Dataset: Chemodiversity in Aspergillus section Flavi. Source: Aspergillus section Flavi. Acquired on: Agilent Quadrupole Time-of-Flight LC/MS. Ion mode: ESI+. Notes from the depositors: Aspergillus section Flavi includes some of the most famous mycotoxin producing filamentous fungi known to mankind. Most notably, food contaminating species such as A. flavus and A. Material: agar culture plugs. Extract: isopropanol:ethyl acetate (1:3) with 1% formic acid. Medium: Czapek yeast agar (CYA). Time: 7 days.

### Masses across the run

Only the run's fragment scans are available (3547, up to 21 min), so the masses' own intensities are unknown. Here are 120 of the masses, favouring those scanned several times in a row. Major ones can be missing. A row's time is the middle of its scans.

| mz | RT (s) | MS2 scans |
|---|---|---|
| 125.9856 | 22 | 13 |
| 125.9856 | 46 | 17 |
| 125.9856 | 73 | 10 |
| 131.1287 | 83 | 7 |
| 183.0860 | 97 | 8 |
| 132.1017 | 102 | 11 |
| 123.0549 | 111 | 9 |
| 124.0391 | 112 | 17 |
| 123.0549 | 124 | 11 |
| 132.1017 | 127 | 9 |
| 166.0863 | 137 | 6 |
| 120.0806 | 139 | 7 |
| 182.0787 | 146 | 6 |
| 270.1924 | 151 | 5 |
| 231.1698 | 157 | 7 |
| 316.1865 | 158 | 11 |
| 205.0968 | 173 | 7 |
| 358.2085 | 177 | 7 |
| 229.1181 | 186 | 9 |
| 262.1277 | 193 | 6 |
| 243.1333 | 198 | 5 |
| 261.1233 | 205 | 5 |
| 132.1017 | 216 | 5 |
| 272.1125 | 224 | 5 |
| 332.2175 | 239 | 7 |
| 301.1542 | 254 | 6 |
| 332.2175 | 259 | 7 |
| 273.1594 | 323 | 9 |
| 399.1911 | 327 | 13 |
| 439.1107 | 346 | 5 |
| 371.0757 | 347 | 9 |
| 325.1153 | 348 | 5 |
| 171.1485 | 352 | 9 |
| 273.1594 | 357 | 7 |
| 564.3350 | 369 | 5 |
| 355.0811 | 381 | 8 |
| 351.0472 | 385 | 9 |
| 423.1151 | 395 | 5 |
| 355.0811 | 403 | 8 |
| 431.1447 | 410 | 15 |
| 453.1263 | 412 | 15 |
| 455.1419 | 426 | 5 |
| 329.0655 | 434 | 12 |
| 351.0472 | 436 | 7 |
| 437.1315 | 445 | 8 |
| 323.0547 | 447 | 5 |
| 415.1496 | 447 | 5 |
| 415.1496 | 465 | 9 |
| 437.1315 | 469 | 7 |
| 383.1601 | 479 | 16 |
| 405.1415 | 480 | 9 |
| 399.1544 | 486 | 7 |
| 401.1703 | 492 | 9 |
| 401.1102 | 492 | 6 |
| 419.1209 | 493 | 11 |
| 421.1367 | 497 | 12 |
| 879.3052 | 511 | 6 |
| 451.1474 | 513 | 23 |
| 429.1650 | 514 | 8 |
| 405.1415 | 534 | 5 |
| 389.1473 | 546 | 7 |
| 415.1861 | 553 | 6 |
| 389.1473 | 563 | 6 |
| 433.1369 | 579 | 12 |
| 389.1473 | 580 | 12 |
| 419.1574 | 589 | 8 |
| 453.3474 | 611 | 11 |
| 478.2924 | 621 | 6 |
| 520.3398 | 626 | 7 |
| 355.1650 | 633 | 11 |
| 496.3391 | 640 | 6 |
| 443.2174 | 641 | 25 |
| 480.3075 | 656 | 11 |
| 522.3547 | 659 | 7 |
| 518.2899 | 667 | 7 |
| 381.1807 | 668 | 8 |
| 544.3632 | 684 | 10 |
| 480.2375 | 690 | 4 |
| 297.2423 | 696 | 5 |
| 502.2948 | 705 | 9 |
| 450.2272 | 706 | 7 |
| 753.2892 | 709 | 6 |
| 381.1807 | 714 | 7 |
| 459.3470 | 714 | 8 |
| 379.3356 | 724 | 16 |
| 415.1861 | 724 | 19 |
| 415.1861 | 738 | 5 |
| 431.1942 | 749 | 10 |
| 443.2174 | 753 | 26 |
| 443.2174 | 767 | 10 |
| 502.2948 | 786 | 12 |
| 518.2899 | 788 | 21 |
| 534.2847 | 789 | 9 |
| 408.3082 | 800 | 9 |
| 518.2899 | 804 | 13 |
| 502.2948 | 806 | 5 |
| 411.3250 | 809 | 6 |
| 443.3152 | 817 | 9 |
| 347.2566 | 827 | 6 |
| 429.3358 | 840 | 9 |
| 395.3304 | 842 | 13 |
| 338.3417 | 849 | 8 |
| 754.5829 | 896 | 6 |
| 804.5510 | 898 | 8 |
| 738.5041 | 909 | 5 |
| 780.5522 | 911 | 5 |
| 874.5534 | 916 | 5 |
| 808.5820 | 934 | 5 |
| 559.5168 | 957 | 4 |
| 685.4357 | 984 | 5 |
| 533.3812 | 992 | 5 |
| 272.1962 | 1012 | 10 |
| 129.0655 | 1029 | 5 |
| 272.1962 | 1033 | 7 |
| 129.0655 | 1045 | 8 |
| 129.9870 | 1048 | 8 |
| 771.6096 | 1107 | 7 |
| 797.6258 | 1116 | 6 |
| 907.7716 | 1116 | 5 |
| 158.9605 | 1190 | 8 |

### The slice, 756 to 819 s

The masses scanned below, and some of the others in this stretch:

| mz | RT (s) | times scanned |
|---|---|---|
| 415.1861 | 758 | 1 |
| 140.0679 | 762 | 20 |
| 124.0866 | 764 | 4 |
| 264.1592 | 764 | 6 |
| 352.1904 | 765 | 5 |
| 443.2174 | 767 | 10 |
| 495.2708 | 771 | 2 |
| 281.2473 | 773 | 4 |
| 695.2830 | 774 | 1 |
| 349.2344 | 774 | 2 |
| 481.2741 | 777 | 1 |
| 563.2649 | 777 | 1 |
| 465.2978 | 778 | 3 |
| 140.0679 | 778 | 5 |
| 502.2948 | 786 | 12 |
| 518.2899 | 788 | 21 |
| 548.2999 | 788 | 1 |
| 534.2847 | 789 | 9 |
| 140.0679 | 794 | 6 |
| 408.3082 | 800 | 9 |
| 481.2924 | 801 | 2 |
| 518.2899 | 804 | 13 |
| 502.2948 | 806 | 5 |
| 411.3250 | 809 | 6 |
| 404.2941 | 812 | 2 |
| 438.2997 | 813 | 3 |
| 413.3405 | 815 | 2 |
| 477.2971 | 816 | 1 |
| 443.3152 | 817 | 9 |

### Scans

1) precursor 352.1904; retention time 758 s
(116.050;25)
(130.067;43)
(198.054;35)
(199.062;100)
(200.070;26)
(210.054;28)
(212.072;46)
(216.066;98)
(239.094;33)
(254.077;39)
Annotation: Best ion formula, uncertain: C22H26NO3+.
Fragment ions: 239.094 = C15H13NO2+•; 216.066 = C12H10NO3+; 200.070 = C12H10NO2+; 199.062 = C12H9NO2+•; 198.054 = C12H8NO2+; 116.050 = C8H6N+

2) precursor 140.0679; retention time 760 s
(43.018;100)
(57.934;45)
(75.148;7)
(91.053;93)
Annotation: Ion formula C5H11NNaO2+; adduct and structure open. A better scan would help confirm this.

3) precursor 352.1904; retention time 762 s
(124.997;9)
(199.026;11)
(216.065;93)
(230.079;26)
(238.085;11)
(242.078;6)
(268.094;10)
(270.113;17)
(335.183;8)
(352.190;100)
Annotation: Ion formula C22H26NO3+; adduct and structure open. A better scan would help confirm this.
Fragment ions: 352.190 = C22H26NO3+ (precursor); 270.113 = C16H16NO3+ (C6H10 lost); 238.085 = C15H12NO2+; 216.065 = C12H10NO3+

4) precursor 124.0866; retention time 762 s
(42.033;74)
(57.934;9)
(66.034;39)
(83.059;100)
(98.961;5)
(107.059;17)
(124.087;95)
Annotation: Ion formula C6H10N3+; adduct and structure open. A better scan would help confirm this.
Fragment ions: 124.087 = C6H10N3+ (precursor); 83.059 = C4H7N2+ (C2H3N lost); 66.034 = C4H4N+ (C2H6N2 lost); 42.033 = C2H4N+ (C4H6N2 lost)

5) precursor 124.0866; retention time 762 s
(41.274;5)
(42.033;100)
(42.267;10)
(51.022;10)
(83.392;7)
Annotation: Ion C6H10N3+, likely [M+H]+ of C6H9N3; structure open.
Fragment ions: 42.033 = C2H4N+ (C4H6N2 lost)

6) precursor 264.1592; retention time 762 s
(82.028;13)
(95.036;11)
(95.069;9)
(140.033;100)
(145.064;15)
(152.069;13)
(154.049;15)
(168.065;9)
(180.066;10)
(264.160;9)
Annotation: Best ion formula, uncertain: C15H22NO3+. A better scan would help confirm this.

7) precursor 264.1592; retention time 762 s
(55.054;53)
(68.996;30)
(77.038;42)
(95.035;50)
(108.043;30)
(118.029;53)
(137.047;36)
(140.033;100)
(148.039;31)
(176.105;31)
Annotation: Ion C15H22NO3+, likely [M+H]+ of C15H21NO3; structure open.
Fragment ions: 148.039 = C8H6NO2+; 137.047 = C7H7NO2+•; 118.029 = C7H4NO+; 95.035 = C5H5NO+•; 77.038 = C6H5+; 68.996 = C3HO2+; 55.054 = C4H7+
Candidates for C15H21NO3 [M+H]+, with the chance of each: Pyridoxatin, C=CC1CC(C)CC(C)C1c1c(O)ccn(O)c1=O: 0.15; not listed: 0.85

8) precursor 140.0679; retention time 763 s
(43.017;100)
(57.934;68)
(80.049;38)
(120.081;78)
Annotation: Best ion formula, uncertain: C5H11NNaO2+. A better scan would help confirm this. Much of the strong signal is not assigned to this ion.

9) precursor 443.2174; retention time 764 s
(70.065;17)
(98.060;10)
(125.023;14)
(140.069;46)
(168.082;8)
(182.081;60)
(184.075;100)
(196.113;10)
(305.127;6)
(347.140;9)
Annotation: Small ions: 70.065 C4H8N+. No formula scored well. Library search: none.

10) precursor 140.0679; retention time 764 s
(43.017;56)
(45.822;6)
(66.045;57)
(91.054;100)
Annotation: Ion C5H11NNaO2+, likely [M+Na]+ of C5H11NO2; structure open. A better scan would help confirm this.
Fragment ions: 43.017 = C2H3O+ (C3H8NNaO lost)
Candidates for C5H11NO2 [M+Na]+, with the chance of each: 4-Methylmorpholine-N-oxide, C[N+]1([O-])CCOCC1: 0.12; Isovaline, CCC(C)(N)C(=O)O: 0.05; 5-aminopentanoate, NCCCCC(=O)O: 0.03; not listed: 0.80

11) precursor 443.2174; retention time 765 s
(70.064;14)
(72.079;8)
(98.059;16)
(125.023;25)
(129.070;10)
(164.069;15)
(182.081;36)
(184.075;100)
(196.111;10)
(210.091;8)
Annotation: Small ions: 129.070 C10H9+, 70.064 C4H8N+. No formula scored well. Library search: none.

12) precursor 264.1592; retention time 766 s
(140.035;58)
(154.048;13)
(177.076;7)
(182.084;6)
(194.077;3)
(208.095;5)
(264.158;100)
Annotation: Ion C15H22NO3+, likely [M+H]+ of C15H21NO3; structure open. A better scan would help confirm this.
Fragment ions: 264.158 = C15H22NO3+ (precursor); 140.035 = C6H6NO3+
Candidates for C15H21NO3 [M+H]+, with the chance of each: Pyridoxatin, C=CC1CC(C)CC(C)C1c1c(O)ccn(O)c1=O: 0.12; not listed: 0.88

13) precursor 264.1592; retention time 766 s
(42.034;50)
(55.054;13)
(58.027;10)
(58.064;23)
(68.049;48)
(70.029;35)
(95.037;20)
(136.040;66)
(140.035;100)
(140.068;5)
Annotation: [M+H]+ of C15H21NO3; best candidate, uncertain: Pyridoxatin, C=CC1CC(C)CC(C)C1c1c(O)ccn(O)c1=O.
Fragment ions: 140.035 = C6H6NO3+; 136.040 = C7H6NO2+; 95.037 = C5H5NO+•; 70.029 = C3H4NO+; 68.049 = C4H6N+; 55.054 = C4H7+; 42.034 = C2H4N+
Candidates for C15H21NO3 [M+H]+, with the chance of each: Pyridoxatin, C=CC1CC(C)CC(C)C1c1c(O)ccn(O)c1=O: 0.63; C=C(C)C1CCC(C)CC1c1c(O)ccn(O)c1=O: 0.10; CC1CCC2C(C1)c1c(ccn(O)c1=O)OC2(C)C: 0.05; Tolypyridone D, CC=CCC(C)CC(C)C(=O)c1c(O)ccnc1O: 0.04; not listed: 0.18

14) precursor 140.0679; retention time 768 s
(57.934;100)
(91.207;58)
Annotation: Best ion formula, uncertain: C5H11NNaO2+. A better scan would help confirm this. Much of the strong signal is not assigned to this ion.

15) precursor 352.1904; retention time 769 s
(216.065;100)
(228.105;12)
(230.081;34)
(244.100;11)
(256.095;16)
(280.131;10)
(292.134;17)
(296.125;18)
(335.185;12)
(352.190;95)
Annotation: Ion formula C22H26NO3+; adduct and structure open.
Fragment ions: 352.190 = C22H26NO3+ (precursor); 256.095 = C15H14NO3+ (C7H12 lost); 230.081 = C13H12NO3+; 216.065 = C12H10NO3+

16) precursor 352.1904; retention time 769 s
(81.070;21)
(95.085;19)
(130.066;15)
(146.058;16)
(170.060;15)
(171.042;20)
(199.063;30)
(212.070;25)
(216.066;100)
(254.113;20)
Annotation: Best ion formula, uncertain: C22H26NO3+.
Fragment ions: 216.066 = C12H10NO3+; 212.070 = C13H10NO2+; 199.063 = C12H9NO2+•; 170.060 = C11H8NO+; 130.066 = C9H8N+; 95.085 = C7H11+; 81.070 = C6H9+

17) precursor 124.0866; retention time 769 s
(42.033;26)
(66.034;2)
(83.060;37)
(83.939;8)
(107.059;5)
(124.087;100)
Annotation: Ion formula C6H10N3+; adduct and structure open. A better scan would help confirm this.
Fragment ions: 124.087 = C6H10N3+ (precursor); 83.060 = C4H7N2+ (C2H3N lost); 66.034 = C4H4N+ (C2H6N2 lost); 42.033 = C2H4N+ (C4H6N2 lost)

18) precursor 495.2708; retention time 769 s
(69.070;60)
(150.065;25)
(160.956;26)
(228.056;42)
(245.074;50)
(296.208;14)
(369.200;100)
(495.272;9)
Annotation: Best ion formula, uncertain: C28H40NaO6+. A better scan would help confirm this.

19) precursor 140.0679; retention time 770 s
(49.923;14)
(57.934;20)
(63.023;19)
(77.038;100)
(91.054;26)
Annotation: Best ion formula, uncertain: C5H11NNaO2+. A better scan would help confirm this. Much of the strong signal is not assigned to this ion.

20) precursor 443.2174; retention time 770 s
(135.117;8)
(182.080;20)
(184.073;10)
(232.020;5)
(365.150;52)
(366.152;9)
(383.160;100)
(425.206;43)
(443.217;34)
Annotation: Ion formula C24H31N2O6+; adduct and structure open.
Fragment ions: 443.217 = C24H31N2O6+ (precursor); 425.206 = C24H29N2O5+ (H2O lost); 383.160 = C21H23N2O5+ (C3H8O lost); 365.150 = C21H21N2O4+; 182.080 = C9H12NO3+; 135.117 = C10H15+

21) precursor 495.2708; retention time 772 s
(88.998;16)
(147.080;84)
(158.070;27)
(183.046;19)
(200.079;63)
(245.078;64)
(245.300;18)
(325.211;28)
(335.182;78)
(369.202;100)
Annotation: Best ion formula, uncertain: C28H40NaO6+. A better scan would help confirm this.
Fragment ions: 369.202 = C21H30NaO4+; 335.182 = C17H28NaO5+; 245.078 = C12H14NaO4+; 158.070 = C9H11NaO+•; 147.080 = C10H11O+

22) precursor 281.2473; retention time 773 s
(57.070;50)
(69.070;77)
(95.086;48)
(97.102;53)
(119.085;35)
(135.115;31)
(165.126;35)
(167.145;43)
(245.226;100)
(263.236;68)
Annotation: Ion formula C18H33O2+; adduct and structure open.
Fragment ions: 263.236 = C18H31O+ (H2O lost); 245.226 = C18H29+ (2 H2O lost); 165.126 = C11H17O+; 119.085 = C9H11+; 97.102 = C7H13+; 95.086 = C7H11+; 69.070 = C5H9+; 57.070 = C4H9+

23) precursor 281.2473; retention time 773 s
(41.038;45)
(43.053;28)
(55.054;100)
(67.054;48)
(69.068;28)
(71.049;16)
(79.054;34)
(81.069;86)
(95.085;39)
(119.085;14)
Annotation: A weak lead: FA 18:2, C18H32O2, [M+H]+.
Fragment ions: 119.085 = C9H11+; 95.085 = C7H11+; 81.069 = C6H9+; 79.054 = C6H7+; 71.049 = C4H7O+; 67.054 = C5H7+; 55.054 = C4H7+; 43.053 = C3H7+; 41.038 = C3H5+

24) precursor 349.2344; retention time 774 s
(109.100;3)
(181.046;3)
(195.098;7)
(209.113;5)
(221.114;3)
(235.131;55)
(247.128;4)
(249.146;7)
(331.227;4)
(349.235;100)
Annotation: Best ion formula, uncertain: C19H34NaO4+. This ion alone may not settle the call.
Fragment ions: 349.235 = C19H34NaO4+ (precursor); 249.146 = C13H22NaO3+; 235.131 = C12H20NaO3+; 221.114 = C11H18NaO3+; 195.098 = C9H16NaO3+; 181.046 = C7H10NaO4+; 109.100 = C8H13+

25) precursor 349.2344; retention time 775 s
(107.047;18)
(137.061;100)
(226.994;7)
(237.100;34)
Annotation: Best ion formula, uncertain: C19H34NaO4+. This ion alone may not settle the call.

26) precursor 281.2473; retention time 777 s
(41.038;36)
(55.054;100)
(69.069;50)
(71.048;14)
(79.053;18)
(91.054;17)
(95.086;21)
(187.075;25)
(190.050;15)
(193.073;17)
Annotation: Ion formula C18H33O2+; adduct and structure open. A better scan would help confirm this.
Fragment ions: 95.086 = C7H11+; 91.054 = C7H7+; 69.069 = C5H9+; 55.054 = C4H7+; 41.038 = C3H5+

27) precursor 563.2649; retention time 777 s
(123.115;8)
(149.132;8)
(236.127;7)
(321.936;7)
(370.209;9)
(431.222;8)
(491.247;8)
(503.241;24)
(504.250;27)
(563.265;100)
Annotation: Ion formula C34H35N4O4+; adduct and structure open. Class: Tetrapyrroles and derivatives.
Fragment ions: 563.265 = C34H35N4O4+ (precursor); 503.241 = C32H31N4O2+ (C2H4O2 lost); 491.247 = C33H33NO3+•; 236.127 = C13H18NO3+; 149.132 = C11H17+

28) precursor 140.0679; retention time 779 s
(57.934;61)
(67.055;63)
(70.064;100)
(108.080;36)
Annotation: Best ion formula, uncertain: C5H11NNaO2+. A better scan would help confirm this.

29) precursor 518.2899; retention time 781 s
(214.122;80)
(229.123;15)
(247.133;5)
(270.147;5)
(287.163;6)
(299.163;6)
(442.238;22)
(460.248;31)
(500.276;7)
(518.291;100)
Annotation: Ion C32H40NO5+, likely [M+H]+ of C32H39NO5; structure open. Class: Naphthopyrans.
Fragment ions: 518.291 = C32H40NO5+ (precursor); 500.276 = C32H38NO4+ (H2O lost); 460.248 = C29H34NO4+ (C3H6O lost); 442.238 = C29H32NO3+ (C3H8O2 lost); 299.163 = C19H23O3+; 287.163 = C18H23O3+; 247.133 = C15H19O3+; 229.123 = C15H17O2+; 214.122 = C14H16NO+

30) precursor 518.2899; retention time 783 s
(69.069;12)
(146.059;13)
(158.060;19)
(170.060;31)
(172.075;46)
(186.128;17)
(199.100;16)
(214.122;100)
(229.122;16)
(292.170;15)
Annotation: Ion C32H40NO5+, likely [M+H]+ of C32H39NO5; structure open. Class: Naphthopyrans.
Fragment ions: 292.170 = C20H22NO+; 229.122 = C15H17O2+; 214.122 = C14H16NO+; 186.128 = C13H16N+; 172.075 = C11H10NO+; 170.060 = C11H8NO+; 158.060 = C10H8NO+; 146.059 = C9H8NO+; 69.069 = C5H9+

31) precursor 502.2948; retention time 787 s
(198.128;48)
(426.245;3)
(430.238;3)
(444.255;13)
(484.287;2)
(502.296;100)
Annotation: Ion C32H40NO4+, likely [M+H]+ of C32H39NO4; structure open. Class: Naphthopyrans.
Fragment ions: 502.296 = C32H40NO4+ (precursor); 444.255 = C29H34NO3+ (C3H6O lost); 430.238 = C28H32NO3+ (C4H8O lost); 198.128 = C14H16N+
Candidates for C32H39NO4 [M+H]+, with the chance of each: C=CC(C)(C)c1cccc2[nH]c3c(c12)CC1CCC2(O)C4=CC(=O)C5OC4(CCC2(C)C31C)OC5(C)C: 0.28; beta-Aflatrem, C=CC(C)(C)c1ccc2[nH]c3c(c2c1)CC1CCC2(O)C4=CC(=O)C5OC4(CCC2(C)C31C)OC5(C)C: 0.18; Paspalitrem A, CC(C)=CCc1ccc2[nH]c3c(c2c1)CC1CCC2(O)C4=CC(=O)C5OC4(CCC2(C)C31C)OC5(C)C: 0.13; not listed: 0.41

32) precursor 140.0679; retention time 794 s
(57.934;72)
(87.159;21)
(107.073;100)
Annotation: Best ion formula, uncertain: C5H11NNaO2+. A better scan would help confirm this. Much of the strong signal is not assigned to this ion.

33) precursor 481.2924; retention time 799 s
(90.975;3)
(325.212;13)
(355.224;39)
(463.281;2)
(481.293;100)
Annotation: Ion C28H42NaO5+, likely [M+Na]+ of C28H42O5; structure open. A better scan would help confirm this.
Fragment ions: 481.293 = C28H42NaO5+ (precursor); 463.281 = C28H40NaO4+ (H2O lost); 355.224 = C21H32NaO3+
Candidates for C28H42O5 [M+Na]+, with the chance of each: Chaxine B, CC(C)C(C)C=CC(C)C1CCC2C(=CC(=O)OC3(C)CCC(O)CC3=O)C(=O)CCC21C: 0.29; not listed: 0.71

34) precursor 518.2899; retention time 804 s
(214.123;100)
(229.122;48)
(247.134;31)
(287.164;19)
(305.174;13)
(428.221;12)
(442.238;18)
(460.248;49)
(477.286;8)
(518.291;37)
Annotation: Ion C32H40NO5+, likely [M+H]+ of C32H39NO5; structure open. Class: Naphthopyrans.
Fragment ions: 518.291 = C32H40NO5+ (precursor); 460.248 = C29H34NO4+ (C3H6O lost); 442.238 = C29H32NO3+ (C3H8O2 lost); 428.221 = C28H30NO3+ (C4H10O2 lost); 305.174 = C18H25O4+; 287.164 = C18H23O3+; 247.134 = C15H19O3+; 229.122 = C15H17O2+; 214.123 = C14H16NO+

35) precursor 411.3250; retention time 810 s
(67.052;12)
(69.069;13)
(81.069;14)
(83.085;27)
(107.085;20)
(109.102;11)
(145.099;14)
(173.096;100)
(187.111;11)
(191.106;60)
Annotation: Ion C28H43O2+, likely [M+H]+ of C28H42O2; structure open.
Fragment ions: 191.106 = C12H15O2+; 187.111 = C13H15O+; 173.096 = C12H13O+; 109.102 = C8H13+; 107.085 = C8H11+; 83.085 = C6H11+; 81.069 = C6H9+; 69.069 = C5H9+
Candidates, with the chance of each: CC(C)C(C)C=CC(C)C1CCC2C3=C(CCC21C)C1(C)CCC(O)CC1=CC3=O as [M+H]+: 0.42; Ergosterol peroxide, CC(C)C(C)C=CC(C)C1CCC2C1(C)CCC1C23C=CC2(CC(O)CCC12C)OO3 as [M+H-H2O]+: 0.19; not listed: 0.39

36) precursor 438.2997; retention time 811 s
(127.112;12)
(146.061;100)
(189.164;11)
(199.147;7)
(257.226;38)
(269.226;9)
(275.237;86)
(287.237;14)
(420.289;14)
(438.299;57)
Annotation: Ion C28H40NO3+, likely [M+H]+ of C28H39NO3; structure open.
Fragment ions: 438.299 = C28H40NO3+ (precursor); 420.289 = C28H38NO2+ (H2O lost); 287.237 = C20H31O+; 275.237 = C19H31O+; 269.226 = C20H29+; 257.226 = C19H29+; 199.147 = C15H19+; 189.164 = C14H21+; 146.061 = C9H8NO+; 127.112 = C8H15O+

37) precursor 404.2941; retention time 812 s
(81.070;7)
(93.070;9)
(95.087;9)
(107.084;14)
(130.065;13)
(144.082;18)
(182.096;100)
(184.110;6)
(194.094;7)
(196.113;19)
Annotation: Ion C28H38NO+, likely [M+H]+ of C28H37NO; structure open.
Fragment ions: 196.113 = C14H14N+; 182.096 = C13H12N+; 130.065 = C9H8N+; 93.070 = C7H9+; 81.070 = C6H9+
Candidates for C28H37NO [M+H]+, with the chance of each: CC(C)(O)C1CC=C2C(CCC3(C)C2CCC2Cc4c([nH]c5ccccc45)C23C)C1: 0.09; CC(C)=CC1CC2(C)C(CCC3(C)C2CCC2Cc4c([nH]c5ccccc45)C23C)O1: 0.04; not listed: 0.87

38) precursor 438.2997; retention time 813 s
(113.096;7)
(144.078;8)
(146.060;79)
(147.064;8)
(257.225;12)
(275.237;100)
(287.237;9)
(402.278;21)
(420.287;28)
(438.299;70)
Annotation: Ion C28H40NO3+, likely [M+H]+ of C28H39NO3; structure open.
Fragment ions: 438.299 = C28H40NO3+ (precursor); 420.287 = C28H38NO2+ (H2O lost); 402.278 = C28H36NO+ (2 H2O lost); 287.237 = C20H31O+; 275.237 = C19H31O+; 257.225 = C19H29+; 146.060 = C9H8NO+; 113.096 = C7H13O+

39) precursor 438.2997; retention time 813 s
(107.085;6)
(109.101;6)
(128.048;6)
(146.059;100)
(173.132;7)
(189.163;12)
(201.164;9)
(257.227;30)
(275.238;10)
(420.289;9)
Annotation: Ion C28H40NO3+, likely [M+H]+ of C28H39NO3; structure open.
Fragment ions: 420.289 = C28H38NO2+ (H2O lost); 275.238 = C19H31O+; 257.227 = C19H29+; 201.164 = C15H21+; 189.163 = C14H21+; 173.132 = C13H17+; 146.059 = C9H8NO+; 109.101 = C8H13+; 107.085 = C8H11+

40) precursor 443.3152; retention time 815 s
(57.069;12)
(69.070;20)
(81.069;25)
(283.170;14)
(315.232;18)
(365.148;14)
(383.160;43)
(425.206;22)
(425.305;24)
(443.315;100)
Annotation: Best ion formula, uncertain: C28H43O4+.
Fragment ions: 443.315 = C28H43O4+ (precursor); 425.305 = C28H41O3+ (H2O lost); 315.232 = C21H31O2+; 283.170 = C19H23O2+; 81.069 = C6H9+; 69.070 = C5H9+; 57.069 = C4H9+

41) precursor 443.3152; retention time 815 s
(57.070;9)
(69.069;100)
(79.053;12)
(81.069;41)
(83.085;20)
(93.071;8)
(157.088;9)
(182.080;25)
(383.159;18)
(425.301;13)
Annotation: Ion formula C28H43O4+; adduct and structure open.
Fragment ions: 83.085 = C6H11+; 81.069 = C6H9+; 79.053 = C6H7+; 69.069 = C5H9+; 57.070 = C4H9+

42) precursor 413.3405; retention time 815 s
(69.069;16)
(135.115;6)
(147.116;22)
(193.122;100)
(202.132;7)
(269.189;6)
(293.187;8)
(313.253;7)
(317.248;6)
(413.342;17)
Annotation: Ion C28H45O2+, likely [M+H]+ of C28H44O2; structure open.
Fragment ions: 413.342 = C28H45O2+ (precursor); 317.248 = C21H33O2+ (C7H12 lost); 313.253 = C22H33O+; 269.189 = C19H25O+; 193.122 = C12H17O2+; 147.116 = C11H15+
Candidates for C28H44O2 [M+H]+, with the chance of each: 1alpha-hydroxyvitamin D2, C=C1C(=CC=C2CCCC3(C)C2CCC3C(C)C=CC(C)C(C)C)CC(O)CC1O: 0.36; CC(C)C(C)C=CC(C)C1CCC2C3=CC(=O)C4CC(O)CCC4(C)C3CCC21C: 0.17; 25-hydroxyvitamin D2, C=C1CCC(O)CC1=CC=C1CCCC2(C)C1CCC2C(C)C=CC(C)C(C)(C)O: 0.05; not listed: 0.42

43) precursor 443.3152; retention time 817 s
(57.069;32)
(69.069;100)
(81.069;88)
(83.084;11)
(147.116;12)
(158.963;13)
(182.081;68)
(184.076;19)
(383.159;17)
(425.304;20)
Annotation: Ion formula C28H43O4+; adduct and structure open.
Fragment ions: 425.304 = C28H41O3+ (H2O lost); 147.116 = C11H15+; 81.069 = C6H9+; 69.069 = C5H9+; 57.069 = C4H9+

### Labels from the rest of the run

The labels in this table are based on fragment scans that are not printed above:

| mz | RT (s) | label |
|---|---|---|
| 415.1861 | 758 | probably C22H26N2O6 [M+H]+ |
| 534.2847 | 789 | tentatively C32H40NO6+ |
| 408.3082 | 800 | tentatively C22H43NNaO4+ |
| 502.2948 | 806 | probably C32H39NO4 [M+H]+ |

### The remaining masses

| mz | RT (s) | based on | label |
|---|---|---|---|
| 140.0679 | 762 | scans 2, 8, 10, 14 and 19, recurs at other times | probably C5H11NO2 [M+Na]+ (perhaps background, or a peak's tail) |
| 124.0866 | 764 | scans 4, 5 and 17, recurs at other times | probably C6H9N3 [M+H]+ (perhaps background, or a peak's tail) |
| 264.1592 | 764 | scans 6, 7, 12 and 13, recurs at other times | tentatively Pyridoxatin, C15H21NO3 [M+H]+ (perhaps background, or a peak's tail) |
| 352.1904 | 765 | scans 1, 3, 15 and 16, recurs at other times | tentatively C22H26NO3+ (perhaps background, or a peak's tail) |
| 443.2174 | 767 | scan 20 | C24H31N2O6+ |
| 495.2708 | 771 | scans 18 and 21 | tentatively C28H40NaO6+ |
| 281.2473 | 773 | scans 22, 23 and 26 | tentatively FA 18:2, C18H32O2 [M+H]+ |
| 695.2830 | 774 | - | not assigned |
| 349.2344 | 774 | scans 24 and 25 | tentatively C19H34NaO4+ |
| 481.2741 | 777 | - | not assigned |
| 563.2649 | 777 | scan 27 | C34H35N4O4+ |
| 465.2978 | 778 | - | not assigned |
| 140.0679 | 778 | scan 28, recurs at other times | tentatively C5H11NNaO2+ (perhaps background, or a peak's tail) |
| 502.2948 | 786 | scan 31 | probably C32H39NO4 [M+H]+ |
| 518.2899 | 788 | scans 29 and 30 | probably C32H39NO5 [M+H]+ |
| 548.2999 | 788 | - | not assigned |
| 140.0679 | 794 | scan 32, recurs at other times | tentatively C5H11NNaO2+ (the spectrum may be mixed) (perhaps background, or a peak's tail) |
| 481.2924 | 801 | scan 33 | probably C28H42O5 [M+Na]+ |
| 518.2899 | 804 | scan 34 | probably C32H39NO5 [M+H]+ |
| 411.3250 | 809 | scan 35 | probably C28H42O2 [M+H]+ |
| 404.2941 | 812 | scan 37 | probably C28H37NO [M+H]+ |
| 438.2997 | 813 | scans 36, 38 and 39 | probably C28H39NO3 [M+H]+ |
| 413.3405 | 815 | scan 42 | probably C28H44O2 [M+H]+ |
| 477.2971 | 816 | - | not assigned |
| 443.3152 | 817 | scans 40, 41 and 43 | tentatively C28H43O4+ |